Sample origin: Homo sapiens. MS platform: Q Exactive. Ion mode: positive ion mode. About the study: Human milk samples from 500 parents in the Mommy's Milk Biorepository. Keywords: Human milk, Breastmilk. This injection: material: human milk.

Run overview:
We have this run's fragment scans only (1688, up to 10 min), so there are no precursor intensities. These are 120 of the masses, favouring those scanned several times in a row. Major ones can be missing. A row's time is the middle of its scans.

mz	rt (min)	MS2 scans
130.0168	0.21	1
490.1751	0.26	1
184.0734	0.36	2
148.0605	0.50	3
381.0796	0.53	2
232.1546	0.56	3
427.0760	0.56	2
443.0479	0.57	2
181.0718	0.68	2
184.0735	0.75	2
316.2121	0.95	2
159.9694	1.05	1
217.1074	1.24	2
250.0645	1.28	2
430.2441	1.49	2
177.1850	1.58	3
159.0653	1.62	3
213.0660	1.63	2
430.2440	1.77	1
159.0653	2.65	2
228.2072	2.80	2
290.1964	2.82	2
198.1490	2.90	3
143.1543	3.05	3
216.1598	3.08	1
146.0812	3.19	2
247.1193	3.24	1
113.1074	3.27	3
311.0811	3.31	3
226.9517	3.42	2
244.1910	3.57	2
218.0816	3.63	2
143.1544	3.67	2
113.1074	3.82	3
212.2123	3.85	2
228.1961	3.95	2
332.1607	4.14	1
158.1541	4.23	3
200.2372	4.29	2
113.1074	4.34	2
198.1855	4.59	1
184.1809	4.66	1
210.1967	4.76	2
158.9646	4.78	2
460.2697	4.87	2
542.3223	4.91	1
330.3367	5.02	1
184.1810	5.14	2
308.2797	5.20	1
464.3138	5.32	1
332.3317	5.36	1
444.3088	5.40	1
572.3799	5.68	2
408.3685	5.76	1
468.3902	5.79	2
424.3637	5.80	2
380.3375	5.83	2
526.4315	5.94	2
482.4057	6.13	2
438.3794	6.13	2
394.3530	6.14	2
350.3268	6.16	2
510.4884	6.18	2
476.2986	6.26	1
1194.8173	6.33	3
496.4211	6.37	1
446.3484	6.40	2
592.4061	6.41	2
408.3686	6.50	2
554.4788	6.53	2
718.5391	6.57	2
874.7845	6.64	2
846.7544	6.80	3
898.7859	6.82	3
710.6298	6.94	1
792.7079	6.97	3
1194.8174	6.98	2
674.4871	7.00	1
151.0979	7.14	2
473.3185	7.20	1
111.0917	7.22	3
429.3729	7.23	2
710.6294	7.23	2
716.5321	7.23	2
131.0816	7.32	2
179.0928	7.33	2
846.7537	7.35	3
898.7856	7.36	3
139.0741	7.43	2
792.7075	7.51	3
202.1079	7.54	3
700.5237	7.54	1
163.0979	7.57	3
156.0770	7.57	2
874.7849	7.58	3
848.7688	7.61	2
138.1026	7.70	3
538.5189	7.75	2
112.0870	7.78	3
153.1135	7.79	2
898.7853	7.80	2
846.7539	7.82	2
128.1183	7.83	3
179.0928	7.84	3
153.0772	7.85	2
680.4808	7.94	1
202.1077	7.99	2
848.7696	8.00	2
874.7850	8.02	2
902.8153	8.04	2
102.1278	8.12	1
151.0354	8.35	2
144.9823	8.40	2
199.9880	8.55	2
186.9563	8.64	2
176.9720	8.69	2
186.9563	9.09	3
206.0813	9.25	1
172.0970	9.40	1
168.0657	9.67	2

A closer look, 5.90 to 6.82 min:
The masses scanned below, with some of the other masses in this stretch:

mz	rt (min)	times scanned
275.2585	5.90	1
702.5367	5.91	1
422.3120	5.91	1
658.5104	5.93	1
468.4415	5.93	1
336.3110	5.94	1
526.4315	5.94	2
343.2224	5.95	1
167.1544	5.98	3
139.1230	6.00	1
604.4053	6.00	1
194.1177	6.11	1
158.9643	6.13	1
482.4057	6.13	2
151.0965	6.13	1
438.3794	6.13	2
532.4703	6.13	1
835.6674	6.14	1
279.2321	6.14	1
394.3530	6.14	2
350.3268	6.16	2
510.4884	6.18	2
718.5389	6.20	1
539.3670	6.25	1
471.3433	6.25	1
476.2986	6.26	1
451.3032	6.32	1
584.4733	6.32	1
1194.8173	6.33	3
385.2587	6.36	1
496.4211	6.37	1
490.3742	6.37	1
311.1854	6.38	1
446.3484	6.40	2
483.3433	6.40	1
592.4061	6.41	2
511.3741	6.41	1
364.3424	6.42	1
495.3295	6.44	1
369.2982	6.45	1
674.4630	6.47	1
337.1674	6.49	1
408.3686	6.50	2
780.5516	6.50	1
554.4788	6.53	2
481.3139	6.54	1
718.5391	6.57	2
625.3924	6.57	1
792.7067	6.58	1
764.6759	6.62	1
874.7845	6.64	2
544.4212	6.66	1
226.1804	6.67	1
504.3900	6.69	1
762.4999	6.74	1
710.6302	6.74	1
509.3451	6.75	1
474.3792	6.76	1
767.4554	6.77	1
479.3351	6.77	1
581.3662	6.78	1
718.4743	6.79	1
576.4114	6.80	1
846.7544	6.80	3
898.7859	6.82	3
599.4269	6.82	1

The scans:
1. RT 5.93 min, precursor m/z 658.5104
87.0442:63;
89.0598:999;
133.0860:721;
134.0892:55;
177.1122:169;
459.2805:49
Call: Ion C33H72NO11+, likely [M+NH4]+ of C33H68O11; structure open. (p = 0.78).
Structure candidates for C33H68O11 [M+NH4]+, most likely first:
  C13-Alcohol-10-ethoxylate, CCCCCCCCCCCCCOCCOCCOCCOCCOCCOCCOCCOCCOCCOCCO, p=0.23
  CCCCCCCCCCCC(C)OCCOCCOCCOCCOCCOCCOCCOCCOCCOCCO, p=0.20
  CC(C)CCCCCCCCCCOCCOCCOCCOCCOCCOCCOCCOCCOCCOCCO, p=0.05
  something else, p=0.52
Fragment ions:
  459.2805 C20H43O11+
  177.1122 C8H17O4+
  133.0860 C6H13O3+
  89.0598 C4H9O2+
  87.0442 C4H7O2+

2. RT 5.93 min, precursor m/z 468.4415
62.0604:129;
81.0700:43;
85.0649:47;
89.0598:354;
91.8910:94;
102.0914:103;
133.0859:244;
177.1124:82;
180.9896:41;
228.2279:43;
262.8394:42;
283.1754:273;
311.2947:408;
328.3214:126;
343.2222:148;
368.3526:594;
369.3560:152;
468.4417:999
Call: Tentatively CCCCCCCCCCCCCCCCCC(=O)OCCN1C(C)(C)CC(O)CC1(C)C or a related isomer (C29H57NO3, [M+H]+). (p = 0.51).
Structure candidates for C29H57NO3 [M+H]+, most likely first:
  CCCCCCCCCCCCCCCCCC(=O)OCCN1C(C)(C)CC(O)CC1(C)C, p=0.39
  something else, p=0.61
Fragment ions:
  468.4417 C29H58NO3+ (precursor)
  368.3526 C23H46NO2+
  328.3214 C20H42NO2+
  311.2947 C20H39O2+
  102.0914 C5H12NO+
  85.0649 C5H9O+
  81.0700 C6H9+
  62.0604 C2H8NO+

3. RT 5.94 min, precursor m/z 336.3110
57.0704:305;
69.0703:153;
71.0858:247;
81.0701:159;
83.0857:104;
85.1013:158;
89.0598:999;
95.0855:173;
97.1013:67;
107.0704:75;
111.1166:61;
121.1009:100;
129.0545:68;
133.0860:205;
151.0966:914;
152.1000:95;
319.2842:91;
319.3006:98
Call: Likely Triethylene Glycol Monododecyl Ether, CCCCCCCCCCCCOCCOCCOCCO or a close isomer (C18H38O4, [M+NH4]+). (p = 0.77).
Fragment ions:
  319.2842 C18H39O4+
  151.0966 C6H15O4+
  121.1009 C9H13+
  111.1166 C8H15+
  107.0704 C4H11O3+
  97.1013 C7H13+
  95.0855 C7H11+
  85.1013 C6H13+
  83.0857 C6H11+
  81.0701 C6H9+
  71.0858 C5H11+
  69.0703 C5H9+
  57.0704 C4H9+

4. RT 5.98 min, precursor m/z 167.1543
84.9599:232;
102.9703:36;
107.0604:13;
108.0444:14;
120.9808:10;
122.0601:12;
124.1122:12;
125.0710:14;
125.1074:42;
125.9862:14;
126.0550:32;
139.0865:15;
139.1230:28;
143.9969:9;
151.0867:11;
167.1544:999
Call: Ion formula probably C10H19N2+. May be an in-source fragment.

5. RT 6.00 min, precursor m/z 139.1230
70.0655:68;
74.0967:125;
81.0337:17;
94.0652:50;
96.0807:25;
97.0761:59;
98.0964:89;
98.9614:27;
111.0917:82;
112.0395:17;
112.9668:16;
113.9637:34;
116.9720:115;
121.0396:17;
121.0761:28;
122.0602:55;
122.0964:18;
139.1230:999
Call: Ion formula probably C8H15N2+. (p = 0.88).
Fragment ions:
  139.1230 C8H15N2+ (precursor)
  122.0964 C8H12N+
  111.0917 C6H11N2+
  98.0964 C6H12N+
  97.0761 C5H9N2+
  96.0807 C6H10N+
  94.0652 C6H8N+
  74.0967 C4H12N+
  70.0655 C4H8N+

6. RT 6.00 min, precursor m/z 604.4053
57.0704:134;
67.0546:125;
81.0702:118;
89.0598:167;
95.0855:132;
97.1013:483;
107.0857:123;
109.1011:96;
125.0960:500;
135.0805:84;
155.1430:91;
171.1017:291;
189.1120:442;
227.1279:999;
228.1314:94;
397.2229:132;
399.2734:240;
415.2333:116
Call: Ion formula probably C31H58NO10+.
Fragment ions:
  415.2333 C21H35O8+
  399.2734 C22H39O6+
  227.1279 C12H19O4+
  189.1120 C9H17O4+
  171.1017 C9H15O3+
  155.1430 C10H19O+
  135.0805 C9H11O+
  125.0960 C8H13O+
  109.1011 C8H13+
  107.0857 C8H11+
  97.1013 C7H13+
  95.0855 C7H11+
  89.0598 C4H9O2+
  81.0702 C6H9+
  67.0546 C5H7+
  57.0704 C4H9+

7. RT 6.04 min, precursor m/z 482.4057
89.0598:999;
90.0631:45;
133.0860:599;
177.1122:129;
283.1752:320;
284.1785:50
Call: Ion C25H56NO7+, likely [M+NH4]+ of C25H52O7; structure open. (p = 0.89).
Structure candidates for C25H52O7 [M+NH4]+, most likely first:
  CCCCCCCCCCCCCOCCOCCOCCOCCOCCOCCO, p=0.27
  CCCCCCCCCCCC(C)OCCOCCOCCOCCOCCOCCO (in silico), p=0.08
  something else, p=0.65
Fragment ions:
  283.1752 C12H27O7+

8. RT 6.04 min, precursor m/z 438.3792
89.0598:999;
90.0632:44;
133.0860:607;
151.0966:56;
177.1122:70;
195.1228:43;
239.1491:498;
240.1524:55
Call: Ion C23H52NO6+, likely [M+NH4]+ of C23H48O6; structure open. (p = 0.89).
Structure candidates for C23H48O6 [M+NH4]+, most likely first:
  2-[2-[2-[2-(2-tridecoxyethoxy)ethoxy]ethoxy]ethoxy]ethanol, CCCCCCCCCCCCCOCCOCCOCCOCCOCCO, p=0.20
  CCCCCCCCCCCC(C)OCCOCCOCCOCCOCCO (in silico), p=0.11
  something else, p=0.69
Fragment ions:
  239.1491 C10H23O6+
  195.1228 C8H19O5+
  151.0966 C6H15O4+

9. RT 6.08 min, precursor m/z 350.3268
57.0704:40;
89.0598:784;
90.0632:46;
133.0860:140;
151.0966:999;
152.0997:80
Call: Tentatively 2-[2-(2-tridecoxyethoxy)ethoxy]ethanol, CCCCCCCCCCCCCOCCOCCOCCO or a related isomer (C19H40O4, [M+NH4]+). (p = 0.50). Likely class: Organooxygen compounds.
Fragment ions:
  151.0966 C6H15O4+
  57.0704 C4H9+

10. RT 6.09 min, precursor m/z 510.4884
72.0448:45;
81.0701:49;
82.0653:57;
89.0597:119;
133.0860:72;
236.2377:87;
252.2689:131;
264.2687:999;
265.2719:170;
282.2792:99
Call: Cer 18:1;O2/14:0, C32H63NO3, [M+H]+; ceramide by its class-specific fragments.
Fragment ions:
  282.2792 C18H36NO+
  264.2687 C18H34N+
  252.2689 C17H34N+
  236.2377 C16H30N+
  82.0653 C5H8N+
  81.0701 C6H9+
  72.0448 C3H6NO+

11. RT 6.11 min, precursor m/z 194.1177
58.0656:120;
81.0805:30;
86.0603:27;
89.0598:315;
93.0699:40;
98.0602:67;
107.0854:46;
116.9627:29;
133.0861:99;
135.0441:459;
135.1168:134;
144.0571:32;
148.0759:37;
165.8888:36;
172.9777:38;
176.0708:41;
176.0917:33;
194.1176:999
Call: Ion formula probably C11H16NO2+. (p = 0.80).
Fragment ions:
  194.1176 C11H16NO2+ (precursor)
  148.0759 C9H10NO+
  135.1168 C10H15+
  135.0441 C8H7O2+
  107.0854 C8H11+
  98.0602 C5H8NO+
  93.0699 C7H9+
  86.0603 C4H8NO+
  58.0656 C3H8N+

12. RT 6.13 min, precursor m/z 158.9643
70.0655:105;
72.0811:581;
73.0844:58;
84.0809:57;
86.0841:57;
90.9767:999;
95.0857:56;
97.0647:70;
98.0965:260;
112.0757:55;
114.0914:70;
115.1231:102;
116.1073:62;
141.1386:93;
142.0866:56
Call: Likely salt cluster ion. A better scan would help confirm this. (p = 0.78)

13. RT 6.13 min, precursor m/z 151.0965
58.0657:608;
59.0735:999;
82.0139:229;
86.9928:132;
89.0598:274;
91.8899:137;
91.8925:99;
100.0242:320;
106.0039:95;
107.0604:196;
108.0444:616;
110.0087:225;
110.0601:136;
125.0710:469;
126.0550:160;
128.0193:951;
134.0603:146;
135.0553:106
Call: Ion formula probably C6H15O4+. Much of the strong signal is not assigned to this ion.

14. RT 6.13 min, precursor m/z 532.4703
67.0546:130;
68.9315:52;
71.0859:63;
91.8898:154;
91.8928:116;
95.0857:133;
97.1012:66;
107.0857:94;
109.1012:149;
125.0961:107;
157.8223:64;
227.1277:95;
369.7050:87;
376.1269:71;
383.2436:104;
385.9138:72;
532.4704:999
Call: Appears at about the same time as scan 10, and together they fit one molecule, C32H63NO3, as [M+H]+ there and [M+Na]+ here. The ion is then C32H63NNaO3+.

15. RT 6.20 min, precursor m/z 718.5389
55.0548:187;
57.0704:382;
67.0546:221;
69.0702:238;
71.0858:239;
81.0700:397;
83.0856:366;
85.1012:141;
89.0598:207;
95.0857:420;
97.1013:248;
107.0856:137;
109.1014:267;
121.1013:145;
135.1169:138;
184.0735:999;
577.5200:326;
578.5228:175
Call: Composition C39H77NO8P+; not identified further. (p = 0.97). Likely class: Glycerophospholipids.
Fragment ions:
  577.5200 C37H69O4+
  184.0735 C5H15NO4P+
  135.1169 C10H15+
  121.1013 C9H13+
  109.1014 C8H13+
  107.0856 C8H11+
  97.1013 C7H13+
  95.0857 C7H11+
  85.1012 C6H13+
  83.0856 C6H11+
  81.0700 C6H9+
  71.0858 C5H11+
  69.0702 C5H9+
  67.0546 C5H7+
  57.0704 C4H9+
  55.0548 C4H7+

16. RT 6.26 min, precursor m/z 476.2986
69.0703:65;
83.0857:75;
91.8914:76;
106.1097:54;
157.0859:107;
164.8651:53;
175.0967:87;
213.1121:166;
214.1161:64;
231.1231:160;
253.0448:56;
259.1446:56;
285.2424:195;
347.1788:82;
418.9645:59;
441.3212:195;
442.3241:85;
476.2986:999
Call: Ion formula probably C25H43NNaO6+.

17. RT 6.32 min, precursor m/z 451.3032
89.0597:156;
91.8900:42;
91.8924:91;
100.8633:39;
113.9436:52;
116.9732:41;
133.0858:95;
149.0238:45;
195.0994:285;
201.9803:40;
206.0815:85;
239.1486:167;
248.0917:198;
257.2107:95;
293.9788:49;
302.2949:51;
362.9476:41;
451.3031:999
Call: Ion formula probably C24H44NaO6+. (p = 0.76).
Structure candidates for C24H44O6 [M+Na]+, most likely first:
  Sorbitan monooleate, CCCCCCCCC=CCCCCCCCC(=O)OCC(O)C1OCC(O)C1O, p=0.12
  Triheptanoin, CCCCCCC(=O)OCC(COC(=O)CCCCCC)OC(=O)CCCCCC, p=0.05
  something else, p=0.83
Fragment ions:
  451.3031 C24H44NaO6+ (precursor)
  257.2107 C15H29O3+
  239.1486 C10H23O6+
  195.0994 C9H16NaO3+
  149.0238 C8H5O3+

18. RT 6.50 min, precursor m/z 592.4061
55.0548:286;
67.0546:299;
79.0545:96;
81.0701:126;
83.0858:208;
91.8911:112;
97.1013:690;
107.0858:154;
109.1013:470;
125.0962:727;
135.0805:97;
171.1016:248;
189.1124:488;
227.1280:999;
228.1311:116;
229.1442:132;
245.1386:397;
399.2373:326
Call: Ion C30H58NO10+, likely [M+NH4]+ of C30H54O10; structure open. (p = 0.92).
Fragment ions:
  245.1386 C12H21O5+
  229.1442 C12H21O4+
  227.1280 C12H19O4+
  189.1124 C9H17O4+
  171.1016 C9H15O3+
  135.0805 C9H11O+
  125.0962 C8H13O+
  109.1013 C8H13+
  107.0858 C8H11+
  97.1013 C7H13+
  83.0858 C6H11+
  81.0701 C6H9+
  79.0545 C6H7+
  67.0546 C5H7+
  55.0548 C4H7+

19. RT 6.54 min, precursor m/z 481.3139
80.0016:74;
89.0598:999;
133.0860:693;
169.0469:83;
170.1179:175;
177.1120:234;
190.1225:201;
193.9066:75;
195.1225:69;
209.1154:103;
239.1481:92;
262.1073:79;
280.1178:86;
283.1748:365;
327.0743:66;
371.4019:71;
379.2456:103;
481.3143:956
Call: Ion C25H46NaO7+, likely [M+Na]+ of C25H46O7; structure open. This ion alone may not settle the call. (p = 0.91).
Fragment ions:
  481.3143 C25H46NaO7+ (precursor)
  379.2456 C20H36NaO5+
  283.1748 C12H27O7+
  239.1481 C10H23O6+
  209.1154 C10H18NaO3+
  195.1225 C8H19O5+
  169.0469 C6H10NaO4+

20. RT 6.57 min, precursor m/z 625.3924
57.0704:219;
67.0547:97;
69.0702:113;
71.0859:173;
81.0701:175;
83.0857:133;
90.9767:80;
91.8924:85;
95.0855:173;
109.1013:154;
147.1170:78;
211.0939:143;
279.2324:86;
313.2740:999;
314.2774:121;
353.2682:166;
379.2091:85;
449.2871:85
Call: Ion formula probably C32H58NaO10+.
Fragment ions:
  449.2871 C24H42NaO6+
  379.2091 C19H32NaO6+
  353.2682 C21H37O4+
  313.2740 C19H37O3+
  279.2324 C18H31O2+
  211.0939 C9H16NaO4+
  147.1170 C11H15+
  109.1013 C8H13+
  95.0855 C7H11+
  83.0857 C6H11+
  81.0701 C6H9+
  71.0859 C5H11+
  69.0702 C5H9+
  67.0547 C5H7+
  57.0704 C4H9+

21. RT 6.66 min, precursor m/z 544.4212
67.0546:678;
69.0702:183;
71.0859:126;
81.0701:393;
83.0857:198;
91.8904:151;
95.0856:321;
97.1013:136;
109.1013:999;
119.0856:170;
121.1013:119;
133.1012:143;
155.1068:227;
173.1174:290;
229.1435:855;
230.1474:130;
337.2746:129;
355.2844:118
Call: Ion C30H58NO7+, likely [M+NH4]+ of C30H54O7; structure open. (p = 0.99).
Fragment ions:
  355.2844 C21H39O4+
  337.2746 C21H37O3+
  229.1435 C12H21O4+
  173.1174 C9H17O3+
  155.1068 C9H15O2+
  133.1012 C10H13+
  121.1013 C9H13+
  119.0856 C9H11+
  109.1013 C8H13+
  97.1013 C7H13+
  95.0856 C7H11+
  83.0857 C6H11+
  81.0701 C6H9+
  71.0859 C5H11+
  69.0702 C5H9+
  67.0546 C5H7+

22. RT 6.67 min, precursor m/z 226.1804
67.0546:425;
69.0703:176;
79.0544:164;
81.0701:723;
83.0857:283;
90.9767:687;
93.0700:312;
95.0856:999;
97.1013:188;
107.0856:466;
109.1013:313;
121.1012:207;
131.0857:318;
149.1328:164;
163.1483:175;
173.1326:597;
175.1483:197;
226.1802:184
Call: Composition C13H24NO2+; not identified further. (p = 1.00).
Fragment ions:
  226.1802 C13H24NO2+ (precursor)
  173.1326 C13H17+
  163.1483 C12H19+
  149.1328 C11H17+
  131.0857 C10H11+
  121.1012 C9H13+
  109.1013 C8H13+
  107.0856 C8H11+
  97.1013 C7H13+
  95.0856 C7H11+
  93.0700 C7H9+
  83.0857 C6H11+
  81.0701 C6H9+
  79.0544 C6H7+
  69.0703 C5H9+
  67.0546 C5H7+

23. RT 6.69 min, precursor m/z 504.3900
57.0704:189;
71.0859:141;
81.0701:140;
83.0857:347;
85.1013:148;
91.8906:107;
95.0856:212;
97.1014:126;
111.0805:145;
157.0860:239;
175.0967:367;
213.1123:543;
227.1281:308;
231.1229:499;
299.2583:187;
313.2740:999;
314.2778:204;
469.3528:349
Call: Ion C27H54NO7+, likely [M+NH4]+ of C27H50O7; structure open. (p = 0.97).
Fragment ions:
  469.3528 C27H49O6+
  313.2740 C19H37O3+
  299.2583 C18H35O3+
  231.1229 C11H19O5+
  227.1281 C12H19O4+
  213.1123 C11H17O4+
  175.0967 C8H15O4+
  157.0860 C8H13O3+
  111.0805 C7H11O+
  97.1014 C7H13+
  95.0856 C7H11+
  85.1013 C6H13+
  83.0857 C6H11+
  81.0701 C6H9+
  71.0859 C5H11+
  57.0704 C4H9+

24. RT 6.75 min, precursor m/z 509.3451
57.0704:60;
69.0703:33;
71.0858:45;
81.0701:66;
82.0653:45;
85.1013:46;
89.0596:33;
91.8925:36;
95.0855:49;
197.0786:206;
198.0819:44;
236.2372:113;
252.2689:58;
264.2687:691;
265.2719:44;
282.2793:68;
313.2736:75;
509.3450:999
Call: Elutes with scan 23, and the two masses fit one molecule, C27H50O7, as [M+NH4]+ there and [M+Na]+ here. So this ion is probably C27H50NaO7+.

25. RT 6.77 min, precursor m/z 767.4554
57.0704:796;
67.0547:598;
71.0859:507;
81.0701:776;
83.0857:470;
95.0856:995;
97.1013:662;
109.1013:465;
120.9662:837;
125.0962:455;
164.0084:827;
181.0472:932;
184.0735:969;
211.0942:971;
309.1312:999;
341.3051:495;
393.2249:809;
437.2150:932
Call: Low-mass fragments fit 125.0962 C8H13O+, 109.1013 C8H13+, 97.1013 C7H13+, 95.0856 C7H11+, 83.0857 C6H11+, 81.0701 C6H9+, 71.0859 C5H11+, 67.0547 C5H7+, 57.0704 C4H9+.

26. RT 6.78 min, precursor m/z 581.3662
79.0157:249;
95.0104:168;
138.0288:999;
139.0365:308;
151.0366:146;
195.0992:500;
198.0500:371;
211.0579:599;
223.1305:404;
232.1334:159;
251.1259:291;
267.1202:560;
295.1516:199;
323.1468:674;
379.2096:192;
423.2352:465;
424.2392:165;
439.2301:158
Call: Ion C30H54NaO9+, likely [M+Na]+ of C30H54O9; structure open. This ion alone may not settle the call. (p = 0.72).
Fragment ions:
  439.2301 C21H36NaO8+
  423.2352 C21H36NaO7+
  379.2096 C19H32NaO6+
  323.1468 C15H24NaO6+
  295.1516 C14H24NaO5+
  267.1202 C12H20NaO5+
  251.1259 C12H20NaO4+
  223.1305 C11H20NaO3+
  211.0579 C8H12NaO5+
  195.0992 C9H16NaO3+
  151.0366 C6H8NaO3+
  139.0365 C5H8NaO3+
  95.0104 C3H4NaO2+
  79.0157 C3H4NaO+

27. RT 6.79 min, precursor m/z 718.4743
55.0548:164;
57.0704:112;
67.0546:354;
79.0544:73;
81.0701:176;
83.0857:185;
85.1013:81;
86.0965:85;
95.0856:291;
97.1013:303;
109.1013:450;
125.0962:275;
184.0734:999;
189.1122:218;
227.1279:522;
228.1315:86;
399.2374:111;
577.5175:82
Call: Low-mass fragments fit 125.0962 C8H13O+, 109.1013 C8H13+, 97.1013 C7H13+, 95.0856 C7H11+, 86.0965 C5H12N+, 85.1013 C6H13+, 83.0857 C6H11+, 81.0701 C6H9+, 79.0544 C6H7+, 67.0546 C5H7+, 57.0704 C4H9+, 55.0548 C4H7+.

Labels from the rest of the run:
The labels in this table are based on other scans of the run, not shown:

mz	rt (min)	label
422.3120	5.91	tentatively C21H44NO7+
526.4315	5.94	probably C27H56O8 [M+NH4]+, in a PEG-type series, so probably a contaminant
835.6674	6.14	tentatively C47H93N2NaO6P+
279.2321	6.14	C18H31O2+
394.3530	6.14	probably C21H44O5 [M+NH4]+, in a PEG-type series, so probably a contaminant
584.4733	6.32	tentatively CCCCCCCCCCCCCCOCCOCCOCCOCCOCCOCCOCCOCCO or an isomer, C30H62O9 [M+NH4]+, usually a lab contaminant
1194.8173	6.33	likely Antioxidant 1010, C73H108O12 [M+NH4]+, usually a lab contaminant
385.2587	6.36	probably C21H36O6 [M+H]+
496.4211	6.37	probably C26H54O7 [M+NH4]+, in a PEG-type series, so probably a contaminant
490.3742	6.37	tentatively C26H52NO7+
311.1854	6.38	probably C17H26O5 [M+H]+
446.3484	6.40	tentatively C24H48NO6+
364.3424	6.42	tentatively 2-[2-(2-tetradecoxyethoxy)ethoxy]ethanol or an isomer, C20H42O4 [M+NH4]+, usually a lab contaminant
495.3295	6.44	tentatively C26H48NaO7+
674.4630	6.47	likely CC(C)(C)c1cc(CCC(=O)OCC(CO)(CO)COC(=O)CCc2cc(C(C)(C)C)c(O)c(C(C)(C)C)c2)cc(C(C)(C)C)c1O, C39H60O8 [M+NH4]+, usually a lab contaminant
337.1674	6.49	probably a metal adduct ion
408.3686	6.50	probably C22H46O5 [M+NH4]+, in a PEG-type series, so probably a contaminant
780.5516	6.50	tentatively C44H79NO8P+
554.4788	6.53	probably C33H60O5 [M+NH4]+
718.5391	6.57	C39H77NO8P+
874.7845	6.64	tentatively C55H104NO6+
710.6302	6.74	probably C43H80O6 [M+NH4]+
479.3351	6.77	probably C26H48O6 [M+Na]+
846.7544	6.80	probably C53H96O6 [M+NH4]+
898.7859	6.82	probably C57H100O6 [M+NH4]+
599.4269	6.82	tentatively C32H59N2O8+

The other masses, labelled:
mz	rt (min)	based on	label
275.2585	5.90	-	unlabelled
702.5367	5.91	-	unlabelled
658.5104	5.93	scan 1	probably C33H68O11 [M+NH4]+
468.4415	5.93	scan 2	tentatively CCCCCCCCCCCCCCCCCC(=O)OCCN1C(C)(C)CC(O)CC1(C)C or an isomer, C29H57NO3 [M+H]+, usually a lab contaminant
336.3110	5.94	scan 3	likely Triethylene Glycol Monododecyl Ether or an isomer, C18H38O4 [M+NH4]+, usually a lab contaminant
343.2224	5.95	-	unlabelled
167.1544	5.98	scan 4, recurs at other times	tentatively C10H19N2+ (perhaps background, or a peak's tail)
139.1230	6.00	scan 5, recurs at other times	tentatively C8H15N2+ (perhaps background, or a peak's tail)
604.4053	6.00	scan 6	tentatively C31H58NO10+
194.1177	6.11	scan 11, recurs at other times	tentatively C11H16NO2+ (perhaps background, or a peak's tail)
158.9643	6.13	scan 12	probably a salt cluster ion
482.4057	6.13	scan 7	probably C25H52O7 [M+NH4]+, in a PEG-type series, so probably a contaminant
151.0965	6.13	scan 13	tentatively C6H15O4+ (the spectrum may be mixed)
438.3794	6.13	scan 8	probably C23H48O6 [M+NH4]+, in a PEG-type series, so probably a contaminant
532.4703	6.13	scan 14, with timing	probably [M+Na]+ of the molecule that gives 510.4884 (Cer 18:1;O2/14:0)
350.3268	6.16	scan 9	tentatively 2-[2-(2-tridecoxyethoxy)ethoxy]ethanol or an isomer, C19H40O4 [M+NH4]+, usually a lab contaminant
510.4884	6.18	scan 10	Cer 18:1;O2/14:0, C32H63NO3 [M+H]+
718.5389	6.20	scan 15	C39H77NO8P+
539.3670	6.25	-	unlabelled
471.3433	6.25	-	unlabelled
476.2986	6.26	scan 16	tentatively C25H43NNaO6+
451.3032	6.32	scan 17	tentatively C24H44NaO6+
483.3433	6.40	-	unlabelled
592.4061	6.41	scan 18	probably C30H54O10 [M+NH4]+
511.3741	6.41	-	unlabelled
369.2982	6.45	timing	probably [M+Na]+ of the molecule that gives 364.3424 (tentatively 2-[2-(2-tetradecoxyethoxy)ethoxy]ethanol or an isomer), usually a lab contaminant
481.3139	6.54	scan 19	probably C25H46O7 [M+Na]+
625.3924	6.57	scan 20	tentatively C32H58NaO10+
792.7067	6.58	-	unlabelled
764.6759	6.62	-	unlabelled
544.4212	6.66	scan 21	probably C30H54O7 [M+NH4]+
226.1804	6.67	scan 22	C13H24NO2+
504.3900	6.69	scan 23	probably C27H50O7 [M+NH4]+
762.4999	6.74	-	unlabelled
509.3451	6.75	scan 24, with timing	probably [M+Na]+ of the molecule that gives 504.3900 (C27H50O7)
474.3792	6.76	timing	probably [M+NH4]+ of the molecule that gives 479.3351 (C26H48O6)
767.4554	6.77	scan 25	unlabelled
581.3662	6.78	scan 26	probably C30H54O9 [M+Na]+
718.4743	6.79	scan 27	unlabelled
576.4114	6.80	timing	probably [M+NH4]+ of the molecule that gives 581.3662 (C30H54O9)

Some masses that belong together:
- At 6.18 min, 2 masses probably come from one molecule, Cer 18:1;O2/14:0 (C32H63NO3): 510.4884 [M+H]+ and 532.4703 [M+Na]+.
- At 6.42 min, 2 masses probably come from one molecule, tentatively 2-[2-(2-tetradecoxyethoxy)ethoxy]ethanol or an isomer (C20H42O4), usually a lab contaminant: 364.3424 [M+NH4]+ and 369.2982 [M+Na]+.
- At 6.69 min, 2 masses probably come from one molecule, C27H50O7: 504.3900 [M+NH4]+ and 509.3451 [M+Na]+.
- At 6.77 min, 2 masses probably come from one molecule, C26H48O6: 479.3351 [M+Na]+ and 474.3792 [M+NH4]+.
- At 6.78 min, 2 masses probably come from one molecule, C30H54O9: 581.3662 [M+Na]+ and 576.4114 [M+NH4]+.